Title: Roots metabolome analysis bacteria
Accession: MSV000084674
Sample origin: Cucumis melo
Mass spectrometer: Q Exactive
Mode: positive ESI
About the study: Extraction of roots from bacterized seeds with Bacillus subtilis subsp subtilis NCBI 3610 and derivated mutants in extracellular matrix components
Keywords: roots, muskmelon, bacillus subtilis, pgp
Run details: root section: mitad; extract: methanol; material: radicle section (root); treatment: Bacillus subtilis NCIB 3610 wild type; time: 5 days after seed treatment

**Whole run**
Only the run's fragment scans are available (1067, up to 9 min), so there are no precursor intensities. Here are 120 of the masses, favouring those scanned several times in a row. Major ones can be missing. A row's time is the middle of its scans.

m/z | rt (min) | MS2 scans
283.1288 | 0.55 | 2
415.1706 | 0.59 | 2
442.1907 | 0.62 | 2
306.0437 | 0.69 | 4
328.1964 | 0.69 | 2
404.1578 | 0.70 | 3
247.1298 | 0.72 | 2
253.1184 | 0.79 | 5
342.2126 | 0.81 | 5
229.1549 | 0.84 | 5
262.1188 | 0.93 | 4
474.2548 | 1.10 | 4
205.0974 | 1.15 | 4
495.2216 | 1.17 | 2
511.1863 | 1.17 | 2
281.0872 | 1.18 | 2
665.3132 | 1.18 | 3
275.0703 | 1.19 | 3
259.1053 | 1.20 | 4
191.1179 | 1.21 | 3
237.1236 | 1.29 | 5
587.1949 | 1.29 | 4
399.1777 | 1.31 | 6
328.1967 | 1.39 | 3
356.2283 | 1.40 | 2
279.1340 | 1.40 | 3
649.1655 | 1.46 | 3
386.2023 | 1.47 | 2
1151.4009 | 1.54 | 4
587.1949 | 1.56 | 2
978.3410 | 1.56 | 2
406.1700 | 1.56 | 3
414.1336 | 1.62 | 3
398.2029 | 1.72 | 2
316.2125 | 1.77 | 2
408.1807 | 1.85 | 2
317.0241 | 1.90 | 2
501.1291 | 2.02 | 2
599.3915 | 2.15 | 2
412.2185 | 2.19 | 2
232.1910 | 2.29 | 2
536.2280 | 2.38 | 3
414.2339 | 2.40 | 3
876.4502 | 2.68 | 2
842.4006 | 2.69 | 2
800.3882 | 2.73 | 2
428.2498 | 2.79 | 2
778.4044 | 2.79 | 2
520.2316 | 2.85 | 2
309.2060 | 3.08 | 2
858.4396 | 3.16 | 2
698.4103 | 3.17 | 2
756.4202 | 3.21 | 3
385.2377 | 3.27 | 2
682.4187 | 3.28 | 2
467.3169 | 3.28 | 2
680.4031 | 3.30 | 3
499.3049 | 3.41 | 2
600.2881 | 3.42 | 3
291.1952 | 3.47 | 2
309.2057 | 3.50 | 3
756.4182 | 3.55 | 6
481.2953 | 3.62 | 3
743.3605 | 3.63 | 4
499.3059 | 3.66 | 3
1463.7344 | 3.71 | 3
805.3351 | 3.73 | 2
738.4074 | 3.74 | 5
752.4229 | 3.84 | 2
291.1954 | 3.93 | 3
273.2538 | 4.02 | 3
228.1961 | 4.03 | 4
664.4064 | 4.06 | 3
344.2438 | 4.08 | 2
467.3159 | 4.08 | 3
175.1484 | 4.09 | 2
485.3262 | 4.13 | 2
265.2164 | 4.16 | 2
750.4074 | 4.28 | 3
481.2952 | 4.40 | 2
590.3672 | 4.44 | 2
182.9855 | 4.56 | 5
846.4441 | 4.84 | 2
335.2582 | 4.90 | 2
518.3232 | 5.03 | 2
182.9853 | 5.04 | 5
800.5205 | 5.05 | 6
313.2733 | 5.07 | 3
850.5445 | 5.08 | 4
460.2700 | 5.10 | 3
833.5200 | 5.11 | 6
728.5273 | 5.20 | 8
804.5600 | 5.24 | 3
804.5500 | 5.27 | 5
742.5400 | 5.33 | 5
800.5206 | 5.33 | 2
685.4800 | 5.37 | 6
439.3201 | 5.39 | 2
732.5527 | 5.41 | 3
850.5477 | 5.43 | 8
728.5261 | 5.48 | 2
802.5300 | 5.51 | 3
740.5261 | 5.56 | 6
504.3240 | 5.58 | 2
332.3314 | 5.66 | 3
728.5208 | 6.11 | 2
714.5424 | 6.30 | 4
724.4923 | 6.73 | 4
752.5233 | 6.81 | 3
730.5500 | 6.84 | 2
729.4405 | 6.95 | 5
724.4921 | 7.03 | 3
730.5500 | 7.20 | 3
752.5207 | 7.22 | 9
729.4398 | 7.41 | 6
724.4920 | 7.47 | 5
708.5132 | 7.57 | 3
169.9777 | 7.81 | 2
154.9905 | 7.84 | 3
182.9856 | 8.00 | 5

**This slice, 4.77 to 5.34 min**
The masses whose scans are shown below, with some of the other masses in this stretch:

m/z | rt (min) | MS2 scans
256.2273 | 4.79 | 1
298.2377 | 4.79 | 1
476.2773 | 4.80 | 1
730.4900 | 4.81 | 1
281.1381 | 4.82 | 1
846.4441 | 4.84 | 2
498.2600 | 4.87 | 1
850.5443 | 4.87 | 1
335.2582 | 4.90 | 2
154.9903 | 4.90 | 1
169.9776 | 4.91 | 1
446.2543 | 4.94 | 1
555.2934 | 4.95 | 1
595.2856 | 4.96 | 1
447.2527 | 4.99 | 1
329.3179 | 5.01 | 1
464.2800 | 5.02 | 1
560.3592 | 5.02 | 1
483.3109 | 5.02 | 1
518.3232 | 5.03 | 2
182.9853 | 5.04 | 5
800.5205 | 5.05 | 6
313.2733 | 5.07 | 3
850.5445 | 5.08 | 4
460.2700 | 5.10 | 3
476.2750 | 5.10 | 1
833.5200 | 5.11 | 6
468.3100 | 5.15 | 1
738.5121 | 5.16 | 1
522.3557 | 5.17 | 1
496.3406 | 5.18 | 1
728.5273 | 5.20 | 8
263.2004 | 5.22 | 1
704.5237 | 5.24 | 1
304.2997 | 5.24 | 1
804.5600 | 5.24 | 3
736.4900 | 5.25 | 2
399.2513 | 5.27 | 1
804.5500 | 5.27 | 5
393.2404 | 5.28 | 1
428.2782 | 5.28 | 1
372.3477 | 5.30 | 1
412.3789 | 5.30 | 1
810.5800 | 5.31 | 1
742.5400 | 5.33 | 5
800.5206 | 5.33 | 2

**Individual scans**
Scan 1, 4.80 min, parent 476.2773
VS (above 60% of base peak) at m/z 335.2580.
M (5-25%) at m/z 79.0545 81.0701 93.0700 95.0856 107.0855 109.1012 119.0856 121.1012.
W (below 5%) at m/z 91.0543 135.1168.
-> [M+H]+ of LPE 18:3, C23H42NO7P (rule-based lipid annotation).
Annotated peaks:
  m/z 79.0545 C6H7+
  m/z 81.0701 C6H9+
  m/z 93.0700 C7H9+
  m/z 95.0856 C7H11+
  m/z 107.0855 C8H11+
  m/z 109.1012 C8H13+
  m/z 119.0856 C9H11+
  m/z 121.1012 C9H13+
  m/z 335.2580 C21H35O3+

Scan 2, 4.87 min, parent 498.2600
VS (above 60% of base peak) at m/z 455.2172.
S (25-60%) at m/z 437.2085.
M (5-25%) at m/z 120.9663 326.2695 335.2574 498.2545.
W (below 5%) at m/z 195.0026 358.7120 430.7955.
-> Comes out with scan 1, and together they fit one molecule, C23H42NO7P, as [M+H]+ there and [M+Na]+ here. A weak lead: LPE 18:3, C23H42NO7P, [M+Na]+. (p = 0.63).
Annotated peaks:
  m/z 195.0026 C3H9NaO6P+
  m/z 326.2695 C19H36NO3+
  m/z 437.2085 C21H35NaO6P+ (loss of C2H7NO)
  m/z 455.2172 C21H37NaO7P+ (loss of C2H5N)
  m/z 498.2545 precursor

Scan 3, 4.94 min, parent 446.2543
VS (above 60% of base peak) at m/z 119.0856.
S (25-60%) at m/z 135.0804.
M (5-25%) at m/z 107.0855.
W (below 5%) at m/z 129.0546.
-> Ion formula C25H36NO6+; adduct and structure open. (p = 1.00).
Annotated peaks:
  m/z 107.0855 C8H11+
  m/z 119.0856 C9H11+
  m/z 135.0804 C9H11O+

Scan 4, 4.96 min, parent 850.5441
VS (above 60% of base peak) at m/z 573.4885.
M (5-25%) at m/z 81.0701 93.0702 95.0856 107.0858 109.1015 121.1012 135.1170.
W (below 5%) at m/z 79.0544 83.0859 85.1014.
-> Lipid: PI 34:3 (C43H77O13P, [M+NH4]+).
Annotated peaks:
  m/z 79.0544 C6H7+
  m/z 81.0701 C6H9+
  m/z 83.0859 C6H11+
  m/z 85.1014 C6H13+
  m/z 93.0702 C7H9+
  m/z 95.0856 C7H11+
  m/z 107.0858 C8H11+
  m/z 109.1015 C8H13+
  m/z 121.1012 C9H13+
  m/z 135.1170 C10H15+
  m/z 573.4885 C37H65O4+

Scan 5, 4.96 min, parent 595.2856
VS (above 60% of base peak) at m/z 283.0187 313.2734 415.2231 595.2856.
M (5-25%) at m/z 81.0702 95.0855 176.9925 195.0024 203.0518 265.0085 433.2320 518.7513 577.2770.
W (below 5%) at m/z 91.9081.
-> Probably LPI 16:0, C25H49O12P, as [M+Na]+. (p = 0.83).
Annotated peaks:
  m/z 81.0702 C6H9+
  m/z 95.0855 C7H11+
  m/z 176.9925 C3H7NaO5P+
  m/z 195.0024 C3H9NaO6P+
  m/z 203.0518 C6H12NaO6+
  m/z 265.0085 C6H11NaO8P+
  m/z 283.0187 C6H13NaO9P+
  m/z 313.2734 C19H37O3+
  m/z 415.2231 C19H37NaO6P+
  m/z 433.2320 C19H39NaO7P+
  m/z 577.2770 C25H47NaO11P+ (loss of H2O)
  m/z 595.2856 precursor

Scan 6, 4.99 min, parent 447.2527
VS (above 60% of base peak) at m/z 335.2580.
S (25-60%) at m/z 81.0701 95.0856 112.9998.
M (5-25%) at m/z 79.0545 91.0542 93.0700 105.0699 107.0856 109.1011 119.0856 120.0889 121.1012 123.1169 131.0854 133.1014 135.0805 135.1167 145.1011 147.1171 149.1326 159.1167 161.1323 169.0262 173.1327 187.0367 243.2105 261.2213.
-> Likely formula C22H39O7P ([M+H]+, ion C22H40O7P+). (p = 0.98). Likely class: Glycerophospholipids.
Annotated peaks:
  m/z 79.0545 C6H7+
  m/z 81.0701 C6H9+
  m/z 91.0542 C7H7+
  m/z 93.0700 C7H9+
  m/z 95.0856 C7H11+
  m/z 105.0699 C8H9+
  m/z 107.0856 C8H11+
  m/z 109.1011 C8H13+
  m/z 112.9998 CH6O4P+
  m/z 119.0856 C9H11+
  m/z 121.1012 C9H13+
  m/z 123.1169 C9H15+
  m/z 131.0854 C10H11+
  m/z 133.1014 C10H13+
  m/z 135.0805 C9H11O+
  m/z 135.1167 C10H15+
  m/z 145.1011 C11H13+
  m/z 147.1171 C11H15+
  m/z 149.1326 C11H17+
  m/z 159.1167 C12H15+
  m/z 161.1323 C12H17+
  m/z 169.0262 C4H10O5P+
  m/z 173.1327 C13H17+
  m/z 187.0367 C4H12O6P+
  m/z 243.2105 C18H27+
  m/z 261.2213 C18H29O+
  m/z 335.2580 C21H35O3+
Candidates for C22H39O7P [M+H]+, with the chance of each:
  CCC=CCC=CCC=CCCCCCCCC(=O)OCC(O)COP(=O)(O)OC (in silico): 0.11
  CCC=CCC=CCC=CCCCCCCCC(=O)OC(CO)COP(=O)(O)OC (in silico): 0.04
  something else: 0.85

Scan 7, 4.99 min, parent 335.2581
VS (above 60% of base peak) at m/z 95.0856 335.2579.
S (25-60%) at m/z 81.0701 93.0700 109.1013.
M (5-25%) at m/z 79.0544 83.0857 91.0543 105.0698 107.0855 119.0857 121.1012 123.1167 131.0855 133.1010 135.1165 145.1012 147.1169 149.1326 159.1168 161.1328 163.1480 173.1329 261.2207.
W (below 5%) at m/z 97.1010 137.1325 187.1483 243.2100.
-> Ion formula C21H35O3+; adduct and structure open. (p = 1.00).
Annotated peaks:
  m/z 79.0544 C6H7+
  m/z 81.0701 C6H9+
  m/z 83.0857 C6H11+
  m/z 91.0543 C7H7+
  m/z 93.0700 C7H9+
  m/z 95.0856 C7H11+
  m/z 97.1010 C7H13+
  m/z 105.0698 C8H9+
  m/z 107.0855 C8H11+
  m/z 109.1013 C8H13+
  m/z 119.0857 C9H11+
  m/z 121.1012 C9H13+
  m/z 123.1167 C9H15+
  m/z 131.0855 C10H11+
  m/z 133.1010 C10H13+
  m/z 135.1165 C10H15+
  m/z 137.1325 C10H17+
  m/z 145.1012 C11H13+
  m/z 147.1169 C11H15+
  m/z 149.1326 C11H17+
  m/z 159.1168 C12H15+
  m/z 161.1328 C12H17+
  m/z 163.1480 C12H19+
  m/z 173.1329 C13H17+
  m/z 187.1483 C14H19+
  m/z 243.2100 C18H27+ (loss of C3H8O3)
  m/z 261.2207 C18H29O+ (loss of C3H6O2)
  m/z 335.2579 precursor

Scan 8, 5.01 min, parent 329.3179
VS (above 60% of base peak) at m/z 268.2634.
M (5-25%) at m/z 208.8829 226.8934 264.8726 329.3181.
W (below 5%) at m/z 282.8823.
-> [M+H]+ of C19H40N2O2; a weak lead is N,N-dimethyl-3-(tetradecanoylamino)propan-1-amine oxide, CCCCCCCCCCCCCC(=O)NCCC[N+](C)(C)[O-] or something close to it. (p = 0.55). Likely class: Fatty Acyls.
Annotated peaks:
  m/z 268.2634 C17H34NO+ (loss of C2H7NO)
  m/z 329.3181 precursor

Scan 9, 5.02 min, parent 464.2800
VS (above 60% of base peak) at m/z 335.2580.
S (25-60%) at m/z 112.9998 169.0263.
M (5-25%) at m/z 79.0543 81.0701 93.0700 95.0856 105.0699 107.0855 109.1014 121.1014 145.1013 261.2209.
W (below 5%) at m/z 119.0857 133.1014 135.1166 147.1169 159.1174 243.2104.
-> Comes out with scan 6, and together they fit one molecule, C22H39O7P, as [M+H]+ there and [M+NH4]+ here. That would make the ion C22H43NO7P+.
Annotated peaks:
  m/z 79.0543 C6H7+
  m/z 81.0701 C6H9+
  m/z 93.0700 C7H9+
  m/z 95.0856 C7H11+
  m/z 105.0699 C8H9+
  m/z 107.0855 C8H11+
  m/z 109.1014 C8H13+
  m/z 112.9998 CH6O4P+
  m/z 119.0857 C9H11+
  m/z 121.1014 C9H13+
  m/z 133.1014 C10H13+
  m/z 135.1166 C10H15+
  m/z 145.1013 C11H13+
  m/z 147.1169 C11H15+
  m/z 169.0263 C4H10O5P+
  m/z 243.2104 C18H27+
  m/z 261.2209 C18H29O+
  m/z 335.2580 C21H35O3+
Candidates for C22H39O7P [M+NH4]+, with the chance of each:
  CCC=CCC=CCC=CCCCCCCCC(=O)OCC(O)COP(=O)(O)OC (in silico): 0.16
  CCC=CCC=CCC=CCCCCCCCC(=O)OC(CO)COP(=O)(O)OC (in silico): 0.03
  something else: 0.81

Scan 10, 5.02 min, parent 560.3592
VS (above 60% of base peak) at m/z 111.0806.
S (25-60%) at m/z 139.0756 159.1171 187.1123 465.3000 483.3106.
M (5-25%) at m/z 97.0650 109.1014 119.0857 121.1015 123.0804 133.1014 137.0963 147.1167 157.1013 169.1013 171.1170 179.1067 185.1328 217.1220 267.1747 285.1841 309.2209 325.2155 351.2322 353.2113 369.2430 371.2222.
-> Likely formula C32H46O7 ([M+NH4]+, ion C32H50NO7+). (p = 0.99). Likely class: Steroids and steroid derivatives.
Annotated peaks:
  m/z 97.0650 C6H9O+
  m/z 109.1014 C8H13+
  m/z 111.0806 C7H11O+
  m/z 119.0857 C9H11+
  m/z 121.1015 C9H13+
  m/z 123.0804 C8H11O+
  m/z 133.1014 C10H13+
  m/z 137.0963 C9H13O+
  m/z 139.0756 C8H11O2+
  m/z 147.1167 C11H15+
  m/z 157.1013 C12H13+
  m/z 159.1171 C12H15+
  m/z 169.1013 C13H13+
  m/z 171.1170 C13H15+
  m/z 179.1067 C11H15O2+
  m/z 185.1328 C14H17+
  m/z 187.1123 C13H15O+
  m/z 217.1220 C14H17O2+
  m/z 267.1747 C19H23O+
  m/z 285.1841 C19H25O2+
  m/z 309.2209 C22H29O+
  m/z 325.2155 C22H29O2+
  m/z 351.2322 C24H31O2+
  m/z 353.2113 C23H29O3+
  m/z 369.2430 C24H33O3+
  m/z 371.2222 C23H31O4+
  m/z 465.3000 C30H41O4+
  m/z 483.3106 C30H43O5+ (loss of C2H7NO2)
Candidates for C32H46O7 [M+NH4]+, with the chance of each:
  CC(=O)OC(C)(C)C=CC(=O)C(C)(O)C1C(O)CC2(C)C3CC=C4C(C=C(O)CC4(C)C)C3(C)C(=O)CC12C: 0.21
  CC(=O)OC(C)(C)C=CC(=O)C(C)(O)C1C(O)CC2(C)C3CC=C4C(C=C(O)C(=O)C4(C)C)C3(C)CCC12C: 0.15
  16-deoxycucurbitacin B, CC(=O)OC(C)(C)C=CC(=O)C(C)(O)C1CCC2(C)C3CC=C4C(CC(O)C(=O)C4(C)C)C3(C)C(=O)CC12C: 0.10
  something else: 0.54

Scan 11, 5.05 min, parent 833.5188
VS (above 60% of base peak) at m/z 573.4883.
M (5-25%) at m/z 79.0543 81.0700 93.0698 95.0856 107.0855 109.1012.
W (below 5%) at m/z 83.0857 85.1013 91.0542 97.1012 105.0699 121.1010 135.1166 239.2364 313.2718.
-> Elutes with scan 4, and together they fit one molecule, C43H77O13P, as [M+NH4]+ there and [M+H]+ here. That would make the ion C43H78O13P+.
Annotated peaks:
  m/z 79.0543 C6H7+
  m/z 81.0700 C6H9+
  m/z 83.0857 C6H11+
  m/z 85.1013 C6H13+
  m/z 93.0698 C7H9+
  m/z 95.0856 C7H11+
  m/z 107.0855 C8H11+
  m/z 109.1012 C8H13+
  m/z 121.1010 C9H13+
  m/z 135.1166 C10H15+
  m/z 573.4883 C37H65O4+

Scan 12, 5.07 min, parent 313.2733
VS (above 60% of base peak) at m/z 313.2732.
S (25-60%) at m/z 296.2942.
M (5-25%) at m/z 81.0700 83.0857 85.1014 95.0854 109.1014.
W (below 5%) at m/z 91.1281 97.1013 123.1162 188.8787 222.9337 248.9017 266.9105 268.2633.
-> Ion formula C19H37O3+; adduct and structure open. (p = 0.97).
Annotated peaks:
  m/z 81.0700 C6H9+
  m/z 83.0857 C6H11+
  m/z 85.1014 C6H13+
  m/z 95.0854 C7H11+
  m/z 97.1013 C7H13+
  m/z 109.1014 C8H13+
  m/z 123.1162 C9H15+
  m/z 313.2732 precursor

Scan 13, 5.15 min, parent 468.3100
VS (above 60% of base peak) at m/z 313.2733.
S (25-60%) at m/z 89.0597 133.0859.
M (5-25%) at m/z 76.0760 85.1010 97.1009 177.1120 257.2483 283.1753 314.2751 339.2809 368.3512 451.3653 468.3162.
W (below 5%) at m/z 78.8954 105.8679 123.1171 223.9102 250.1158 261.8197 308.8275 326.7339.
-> Formula candidates: C22H47NO7P+ 0.33. Fragments with one fitting formula: 133.0859 C6H13O3+, 97.1009 C7H13+, 89.0597 C4H9O2+, 85.1010 C6H13+, 76.0760 C3H10NO+.

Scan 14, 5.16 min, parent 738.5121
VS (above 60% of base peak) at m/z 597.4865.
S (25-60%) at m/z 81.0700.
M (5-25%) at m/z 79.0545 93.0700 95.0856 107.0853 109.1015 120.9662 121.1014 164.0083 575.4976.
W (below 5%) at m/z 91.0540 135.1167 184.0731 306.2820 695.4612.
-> Ion formula C41H73NO8P+; adduct and structure open.

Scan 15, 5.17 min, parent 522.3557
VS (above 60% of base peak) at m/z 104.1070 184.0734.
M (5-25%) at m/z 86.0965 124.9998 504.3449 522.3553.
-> Fragments are those of a lysophosphatidylcholine. Mass fits LPC 18:1, C26H52NO7P, as [M+H]+.
Annotated peaks:
  m/z 86.0965 C5H12N+
  m/z 104.1070 C5H14NO+
  m/z 124.9998 C2H6O4P+
  m/z 184.0734 C5H15NO4P+
  m/z 504.3449 C26H51NO6P+ (loss of H2O)
  m/z 522.3553 precursor

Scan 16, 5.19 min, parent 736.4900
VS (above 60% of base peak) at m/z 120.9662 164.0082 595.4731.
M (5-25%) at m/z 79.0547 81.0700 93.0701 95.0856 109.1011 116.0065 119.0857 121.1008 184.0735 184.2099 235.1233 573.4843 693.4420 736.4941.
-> Ion formula C39H72NNaO8P+; adduct and structure open. (p = 0.92). Likely class: Glycerophospholipids.
Annotated peaks:
  m/z 79.0547 C6H7+
  m/z 81.0700 C6H9+
  m/z 93.0701 C7H9+
  m/z 95.0856 C7H11+
  m/z 109.1011 C8H13+
  m/z 119.0857 C9H11+
  m/z 121.1008 C9H13+
  m/z 164.0082 C2H8NNaO4P+
  m/z 573.4843 C35H66NaO4+
  m/z 736.4941 precursor

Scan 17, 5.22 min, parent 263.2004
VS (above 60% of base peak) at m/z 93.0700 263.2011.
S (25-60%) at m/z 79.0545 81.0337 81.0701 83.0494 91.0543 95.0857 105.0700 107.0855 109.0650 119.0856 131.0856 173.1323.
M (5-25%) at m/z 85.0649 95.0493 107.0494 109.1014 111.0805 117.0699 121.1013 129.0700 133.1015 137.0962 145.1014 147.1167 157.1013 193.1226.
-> Ion formula C17H27O2+; adduct and structure open. (p = 1.00).
Annotated peaks:
  m/z 79.0545 C6H7+
  m/z 81.0337 C5H5O+
  m/z 81.0701 C6H9+
  m/z 83.0494 C5H7O+
  m/z 85.0649 C5H9O+
  m/z 91.0543 C7H7+
  m/z 93.0700 C7H9+
  m/z 95.0493 C6H7O+
  m/z 95.0857 C7H11+
  m/z 105.0700 C8H9+
  m/z 107.0494 C7H7O+
  m/z 107.0855 C8H11+
  m/z 109.0650 C7H9O+
  m/z 109.1014 C8H13+
  m/z 111.0805 C7H11O+
  m/z 117.0699 C9H9+
  m/z 119.0856 C9H11+
  m/z 121.1013 C9H13+
  m/z 129.0700 C10H9+
  m/z 131.0856 C10H11+
  m/z 133.1015 C10H13+
  m/z 137.0962 C9H13O+
  m/z 145.1014 C11H13+
  m/z 147.1167 C11H15+
  m/z 173.1323 C13H17+ (loss of C4H10O2)
  m/z 193.1226 C12H17O2+ (loss of C5H10)
  m/z 263.2011 precursor

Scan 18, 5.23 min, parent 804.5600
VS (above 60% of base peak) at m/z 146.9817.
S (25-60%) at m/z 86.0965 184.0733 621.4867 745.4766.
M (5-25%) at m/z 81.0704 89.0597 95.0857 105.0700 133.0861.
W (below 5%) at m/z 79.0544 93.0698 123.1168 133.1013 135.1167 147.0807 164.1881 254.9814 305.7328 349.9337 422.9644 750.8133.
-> Fragments with one fitting formula: 133.0861 C6H13O3+, 105.0700 C8H9+, 95.0857 C7H11+, 89.0597 C4H9O2+, 86.0965 C5H12N+, 81.0704 C6H9+.

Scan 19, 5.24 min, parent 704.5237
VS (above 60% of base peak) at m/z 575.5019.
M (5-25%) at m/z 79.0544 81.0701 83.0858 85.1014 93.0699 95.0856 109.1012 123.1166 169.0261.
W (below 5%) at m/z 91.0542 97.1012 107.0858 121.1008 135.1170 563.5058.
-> Ion formula C38H75NO8P+; adduct and structure open. (p = 1.00). Likely class: Glycerophospholipids.
Annotated peaks:
  m/z 79.0544 C6H7+
  m/z 81.0701 C6H9+
  m/z 83.0858 C6H11+
  m/z 85.1014 C6H13+
  m/z 93.0699 C7H9+
  m/z 95.0856 C7H11+
  m/z 97.1012 C7H13+
  m/z 107.0858 C8H11+
  m/z 109.1012 C8H13+
  m/z 121.1008 C9H13+
  m/z 123.1166 C9H15+
  m/z 169.0261 C4H10O5P+
  m/z 563.5058 C36H67O4+
  m/z 575.5019 C37H67O4+

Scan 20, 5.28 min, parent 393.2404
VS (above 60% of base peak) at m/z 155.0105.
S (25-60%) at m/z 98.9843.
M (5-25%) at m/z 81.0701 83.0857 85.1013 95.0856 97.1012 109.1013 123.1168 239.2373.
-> Ion formula C19H38O6P+; adduct and structure open. (p = 0.99). Likely class: Glycerophospholipids.
Annotated peaks:
  m/z 81.0701 C6H9+
  m/z 83.0857 C6H11+
  m/z 85.1013 C6H13+
  m/z 95.0856 C7H11+
  m/z 97.1012 C7H13+
  m/z 98.9843 H4O4P+
  m/z 109.1013 C8H13+
  m/z 123.1168 C9H15+
  m/z 155.0105 C3H8O5P+
  m/z 239.2373 C16H31O+

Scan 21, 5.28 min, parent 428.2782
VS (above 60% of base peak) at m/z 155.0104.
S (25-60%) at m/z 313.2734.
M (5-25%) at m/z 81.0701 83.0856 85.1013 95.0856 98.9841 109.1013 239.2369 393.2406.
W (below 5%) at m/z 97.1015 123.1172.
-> Probably LPA 16:0, C19H39O7P, as [M+NH4]+. (p = 0.79).
Annotated peaks:
  m/z 81.0701 C6H9+
  m/z 83.0856 C6H11+
  m/z 85.1013 C6H13+
  m/z 95.0856 C7H11+
  m/z 97.1015 C7H13+
  m/z 98.9841 H4O4P+
  m/z 109.1013 C8H13+
  m/z 123.1172 C9H15+
  m/z 155.0104 C3H8O5P+
  m/z 239.2369 C16H31O+
  m/z 393.2406 C19H38O6P+ (loss of H2O + NH3)

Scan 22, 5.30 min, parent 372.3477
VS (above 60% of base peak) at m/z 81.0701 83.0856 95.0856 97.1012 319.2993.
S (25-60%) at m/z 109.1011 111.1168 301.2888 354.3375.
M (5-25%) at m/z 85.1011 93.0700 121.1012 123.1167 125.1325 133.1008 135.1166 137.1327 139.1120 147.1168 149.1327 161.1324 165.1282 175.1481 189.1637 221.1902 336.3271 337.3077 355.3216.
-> Ion formula C22H46NO3+; adduct and structure open. (p = 1.00).
Annotated peaks:
  m/z 81.0701 C6H9+
  m/z 83.0856 C6H11+
  m/z 85.1011 C6H13+
  m/z 93.0700 C7H9+
  m/z 95.0856 C7H11+
  m/z 97.1012 C7H13+
  m/z 109.1011 C8H13+
  m/z 111.1168 C8H15+
  m/z 121.1012 C9H13+
  m/z 123.1167 C9H15+
  m/z 125.1325 C9H17+
  m/z 133.1008 C10H13+
  m/z 135.1166 C10H15+
  m/z 137.1327 C10H17+
  m/z 139.1120 C9H15O+
  m/z 147.1168 C11H15+
  m/z 149.1327 C11H17+
  m/z 161.1324 C12H17+
  m/z 165.1282 C11H17O+
  m/z 175.1481 C13H19+
  m/z 189.1637 C14H21+
  m/z 301.2888 C22H37+
  m/z 319.2993 C22H39O+ (loss of 2 H2O + NH3)
  m/z 336.3271 C22H42NO+ (loss of 2 H2O)
  m/z 354.3375 C22H44NO2+ (loss of H2O)
  m/z 355.3216 C22H43O3+ (loss of NH3)

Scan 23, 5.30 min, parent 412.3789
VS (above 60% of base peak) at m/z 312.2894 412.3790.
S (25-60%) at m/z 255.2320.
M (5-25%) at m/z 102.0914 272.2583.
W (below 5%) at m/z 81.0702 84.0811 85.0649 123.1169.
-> Likely formula C25H49NO3 ([M+H]+, ion C25H50NO3+). (p = 0.90). Likely class: Fatty Acyls.
Annotated peaks:
  m/z 84.0811 C5H10N+
  m/z 85.0649 C5H9O+
  m/z 102.0914 C5H12NO+
  m/z 123.1169 C9H15+
  m/z 255.2320 C16H31O2+
  m/z 272.2583 C16H34NO2+
  m/z 312.2894 C19H38NO2+
  m/z 412.3790 precursor
Candidates for C25H49NO3 [M+H]+, with the chance of each:
  CCCCCCCCCCCCCC(=O)OCCN1C(C)(C)CC(O)CC1(C)C (in silico): 0.18
  something else: 0.82

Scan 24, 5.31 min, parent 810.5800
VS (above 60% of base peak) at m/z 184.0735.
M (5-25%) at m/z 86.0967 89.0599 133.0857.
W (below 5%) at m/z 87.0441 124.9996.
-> Fragments with one fitting formula: 89.0599 C4H9O2+, 86.0967 C5H12N+.

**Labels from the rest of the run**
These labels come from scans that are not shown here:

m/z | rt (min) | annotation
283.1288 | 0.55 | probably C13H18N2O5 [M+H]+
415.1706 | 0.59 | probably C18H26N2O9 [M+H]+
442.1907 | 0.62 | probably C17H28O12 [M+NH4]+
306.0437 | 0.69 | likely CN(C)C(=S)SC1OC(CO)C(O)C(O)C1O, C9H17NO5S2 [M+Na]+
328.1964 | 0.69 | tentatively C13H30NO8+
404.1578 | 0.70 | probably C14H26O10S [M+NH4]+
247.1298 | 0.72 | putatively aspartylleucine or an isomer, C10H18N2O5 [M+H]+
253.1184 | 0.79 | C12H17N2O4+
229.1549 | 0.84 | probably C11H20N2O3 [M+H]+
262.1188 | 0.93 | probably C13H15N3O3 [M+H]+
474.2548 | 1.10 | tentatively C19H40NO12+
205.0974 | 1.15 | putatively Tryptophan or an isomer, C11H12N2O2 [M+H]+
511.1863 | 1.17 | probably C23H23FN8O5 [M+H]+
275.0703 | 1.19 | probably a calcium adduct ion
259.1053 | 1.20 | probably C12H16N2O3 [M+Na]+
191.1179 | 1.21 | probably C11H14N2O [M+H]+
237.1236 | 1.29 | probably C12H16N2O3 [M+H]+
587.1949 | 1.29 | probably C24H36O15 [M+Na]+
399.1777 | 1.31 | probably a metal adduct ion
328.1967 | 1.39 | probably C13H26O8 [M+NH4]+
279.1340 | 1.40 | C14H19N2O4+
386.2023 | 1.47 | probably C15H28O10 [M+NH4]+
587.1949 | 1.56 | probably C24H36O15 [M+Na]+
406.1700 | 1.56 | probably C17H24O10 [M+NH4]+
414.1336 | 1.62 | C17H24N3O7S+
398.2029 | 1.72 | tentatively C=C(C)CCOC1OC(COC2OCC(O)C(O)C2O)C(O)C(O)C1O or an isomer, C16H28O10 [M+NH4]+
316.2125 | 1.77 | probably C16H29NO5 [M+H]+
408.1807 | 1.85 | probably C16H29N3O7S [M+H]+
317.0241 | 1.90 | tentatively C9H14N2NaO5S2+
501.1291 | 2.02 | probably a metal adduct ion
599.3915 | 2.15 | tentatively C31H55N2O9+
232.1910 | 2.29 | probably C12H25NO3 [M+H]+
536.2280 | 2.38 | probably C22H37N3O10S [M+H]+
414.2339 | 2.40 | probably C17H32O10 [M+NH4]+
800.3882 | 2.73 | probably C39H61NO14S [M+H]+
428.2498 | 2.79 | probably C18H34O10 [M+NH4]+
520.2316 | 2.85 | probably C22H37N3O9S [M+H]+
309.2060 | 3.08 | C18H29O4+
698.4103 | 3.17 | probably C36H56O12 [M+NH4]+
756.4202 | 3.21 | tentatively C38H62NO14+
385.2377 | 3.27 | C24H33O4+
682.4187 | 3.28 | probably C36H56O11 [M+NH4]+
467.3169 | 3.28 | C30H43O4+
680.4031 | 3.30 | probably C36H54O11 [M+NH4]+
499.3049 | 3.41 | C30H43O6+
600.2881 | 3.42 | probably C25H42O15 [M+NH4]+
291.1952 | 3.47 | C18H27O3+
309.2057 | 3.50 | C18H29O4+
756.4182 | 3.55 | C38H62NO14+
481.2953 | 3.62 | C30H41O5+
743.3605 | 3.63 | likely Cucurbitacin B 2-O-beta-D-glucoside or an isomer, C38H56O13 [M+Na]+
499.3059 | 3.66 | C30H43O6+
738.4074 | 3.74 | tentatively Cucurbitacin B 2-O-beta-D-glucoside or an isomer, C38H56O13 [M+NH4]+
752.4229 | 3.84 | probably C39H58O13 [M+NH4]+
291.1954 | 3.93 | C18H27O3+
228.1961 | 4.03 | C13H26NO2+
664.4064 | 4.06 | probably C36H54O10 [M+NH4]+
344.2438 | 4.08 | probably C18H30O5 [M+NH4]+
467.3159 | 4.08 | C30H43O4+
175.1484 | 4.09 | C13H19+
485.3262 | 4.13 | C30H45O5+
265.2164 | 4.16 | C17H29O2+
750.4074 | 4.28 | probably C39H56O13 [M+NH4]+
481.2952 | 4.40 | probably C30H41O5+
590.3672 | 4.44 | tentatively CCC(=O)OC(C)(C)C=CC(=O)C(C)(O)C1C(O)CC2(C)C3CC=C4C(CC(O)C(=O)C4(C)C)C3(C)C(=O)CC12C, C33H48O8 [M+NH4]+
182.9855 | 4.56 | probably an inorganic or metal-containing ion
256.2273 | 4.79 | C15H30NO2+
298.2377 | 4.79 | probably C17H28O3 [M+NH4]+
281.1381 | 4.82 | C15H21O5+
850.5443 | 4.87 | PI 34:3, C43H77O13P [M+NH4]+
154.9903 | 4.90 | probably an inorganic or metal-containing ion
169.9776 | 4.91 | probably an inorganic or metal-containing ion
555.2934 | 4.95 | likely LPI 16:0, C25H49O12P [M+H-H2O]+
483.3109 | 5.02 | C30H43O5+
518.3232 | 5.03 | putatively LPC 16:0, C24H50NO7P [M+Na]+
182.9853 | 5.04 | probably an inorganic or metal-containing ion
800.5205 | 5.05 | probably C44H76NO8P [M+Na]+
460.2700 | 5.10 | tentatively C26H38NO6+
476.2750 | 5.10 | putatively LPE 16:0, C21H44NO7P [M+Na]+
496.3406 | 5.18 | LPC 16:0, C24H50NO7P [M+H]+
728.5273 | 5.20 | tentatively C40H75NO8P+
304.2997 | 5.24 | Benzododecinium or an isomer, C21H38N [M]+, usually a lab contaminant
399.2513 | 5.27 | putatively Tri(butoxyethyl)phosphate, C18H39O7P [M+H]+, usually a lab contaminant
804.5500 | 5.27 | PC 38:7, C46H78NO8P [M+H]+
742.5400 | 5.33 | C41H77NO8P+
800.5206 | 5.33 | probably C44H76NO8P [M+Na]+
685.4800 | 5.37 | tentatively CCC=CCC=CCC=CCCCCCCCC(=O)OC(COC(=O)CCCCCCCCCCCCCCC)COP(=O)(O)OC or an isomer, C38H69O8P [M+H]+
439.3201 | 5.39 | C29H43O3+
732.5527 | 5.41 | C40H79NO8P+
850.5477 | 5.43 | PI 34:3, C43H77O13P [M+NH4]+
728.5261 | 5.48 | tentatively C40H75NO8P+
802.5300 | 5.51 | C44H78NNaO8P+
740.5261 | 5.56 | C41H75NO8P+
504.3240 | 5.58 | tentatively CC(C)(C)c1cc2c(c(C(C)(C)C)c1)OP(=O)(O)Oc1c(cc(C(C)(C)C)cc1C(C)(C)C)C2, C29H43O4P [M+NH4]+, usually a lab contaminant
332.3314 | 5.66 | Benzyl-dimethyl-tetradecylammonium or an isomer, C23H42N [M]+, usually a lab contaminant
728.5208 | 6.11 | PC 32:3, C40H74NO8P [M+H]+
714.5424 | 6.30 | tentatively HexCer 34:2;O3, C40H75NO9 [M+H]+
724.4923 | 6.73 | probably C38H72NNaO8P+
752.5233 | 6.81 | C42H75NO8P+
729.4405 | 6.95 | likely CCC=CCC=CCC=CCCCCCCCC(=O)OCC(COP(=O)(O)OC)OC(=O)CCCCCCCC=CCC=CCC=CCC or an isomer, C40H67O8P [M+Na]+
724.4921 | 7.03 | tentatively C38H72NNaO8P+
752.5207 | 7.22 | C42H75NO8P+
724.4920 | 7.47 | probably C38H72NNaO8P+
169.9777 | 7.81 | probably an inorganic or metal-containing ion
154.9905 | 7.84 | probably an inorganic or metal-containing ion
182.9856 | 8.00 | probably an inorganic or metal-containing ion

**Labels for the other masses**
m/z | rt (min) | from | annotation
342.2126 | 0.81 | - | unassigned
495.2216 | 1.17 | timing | probably [2M+Na]+ of the molecule that gives 259.1053 (C12H16N2O3)
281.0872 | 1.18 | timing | probably [M+2Na-H]+ of the molecule that gives 259.1053 (C12H16N2O3)
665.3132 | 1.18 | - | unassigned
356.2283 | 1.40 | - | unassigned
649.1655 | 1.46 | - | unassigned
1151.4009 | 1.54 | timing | probably [2M+Na]+ of the molecule that gives 587.1949 (C24H36O15)
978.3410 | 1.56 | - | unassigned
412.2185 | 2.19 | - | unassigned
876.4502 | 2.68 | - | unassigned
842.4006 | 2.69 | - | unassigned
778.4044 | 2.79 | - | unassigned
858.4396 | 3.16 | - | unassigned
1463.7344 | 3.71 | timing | probably [2M+Na]+ of the molecule that gives 738.4074 (tentatively Cucurbitacin B 2-O-beta-D-glucoside or an isomer)
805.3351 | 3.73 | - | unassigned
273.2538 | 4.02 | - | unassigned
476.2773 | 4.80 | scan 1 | LPE 18:3, C23H42NO7P [M+H]+
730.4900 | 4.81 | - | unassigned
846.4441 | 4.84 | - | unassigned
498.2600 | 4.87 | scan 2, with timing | probably [M+Na]+ of the molecule that gives 476.2773 (LPE 18:3)
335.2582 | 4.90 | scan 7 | C21H35O3+
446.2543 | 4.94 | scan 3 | C25H36NO6+
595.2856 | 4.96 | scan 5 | likely LPI 16:0, C25H49O12P [M+Na]+
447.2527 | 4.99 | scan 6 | probably C22H39O7P [M+H]+
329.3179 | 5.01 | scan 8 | tentatively N,N-dimethyl-3-(tetradecanoylamino)propan-1-amine oxide or an isomer, C19H40N2O2 [M+H]+, usually a lab contaminant
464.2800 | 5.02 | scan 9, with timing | probably [M+NH4]+ of the molecule that gives 447.2527 (C22H39O7P)
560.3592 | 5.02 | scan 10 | probably C32H46O7 [M+NH4]+
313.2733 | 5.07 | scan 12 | C19H37O3+
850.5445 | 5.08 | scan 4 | PI 34:3, C43H77O13P [M+NH4]+
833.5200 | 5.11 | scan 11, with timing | probably [M+H]+ of the molecule that gives 850.5445 (PI 34:3)
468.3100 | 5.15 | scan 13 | unassigned
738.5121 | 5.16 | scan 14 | probably C41H73NO8P+
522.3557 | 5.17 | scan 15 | LPC 18:1, C26H52NO7P [M+H]+
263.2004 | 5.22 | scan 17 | C17H27O2+
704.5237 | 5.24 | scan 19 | C38H75NO8P+
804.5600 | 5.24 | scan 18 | unassigned
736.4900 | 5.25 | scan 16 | C39H72NNaO8P+
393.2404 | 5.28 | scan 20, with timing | probably [M+H-H2O]+ of the molecule that gives 428.2782 (likely LPA 16:0)
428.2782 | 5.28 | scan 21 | likely LPA 16:0, C19H39O7P [M+NH4]+
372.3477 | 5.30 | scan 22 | C22H46NO3+
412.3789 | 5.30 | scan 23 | probably C25H49NO3 [M+H]+
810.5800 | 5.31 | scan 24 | unassigned
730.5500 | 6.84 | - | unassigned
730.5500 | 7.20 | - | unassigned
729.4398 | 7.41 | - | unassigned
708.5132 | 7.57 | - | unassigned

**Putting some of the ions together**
- At 1.20 min, 3 masses probably come from one molecule, C12H16N2O3: 259.1053 [M+Na]+, 281.0872 [M+2Na-H]+ and 495.2216 [2M+Na]+.
- At 1.56 min, 2 masses probably come from one molecule, C24H36O15: 587.1949 [M+Na]+ and 1151.4009 [2M+Na]+.
- At 3.74 min, 2 masses probably come from one molecule, tentatively Cucurbitacin B 2-O-beta-D-glucoside or an isomer (C38H56O13): 738.4074 [M+NH4]+ and 1463.7344 [2M+Na]+.
- At 4.80 min, 2 masses probably come from one molecule, LPE 18:3 (C23H42NO7P): 476.2773 [M+H]+ and 498.2600 [M+Na]+.
- At 4.99 min, 2 masses probably come from one molecule, C22H39O7P: 447.2527 [M+H]+ and 464.2800 [M+NH4]+.
- At 5.08 min, 2 masses probably come from one molecule, PI 34:3 (C43H77O13P): 850.5445 [M+NH4]+ and 833.5200 [M+H]+.
- At 5.28 min, 2 masses probably come from one molecule, likely LPA 16:0 (C19H39O7P): 428.2782 [M+NH4]+ and 393.2404 [M+H-H2O]+.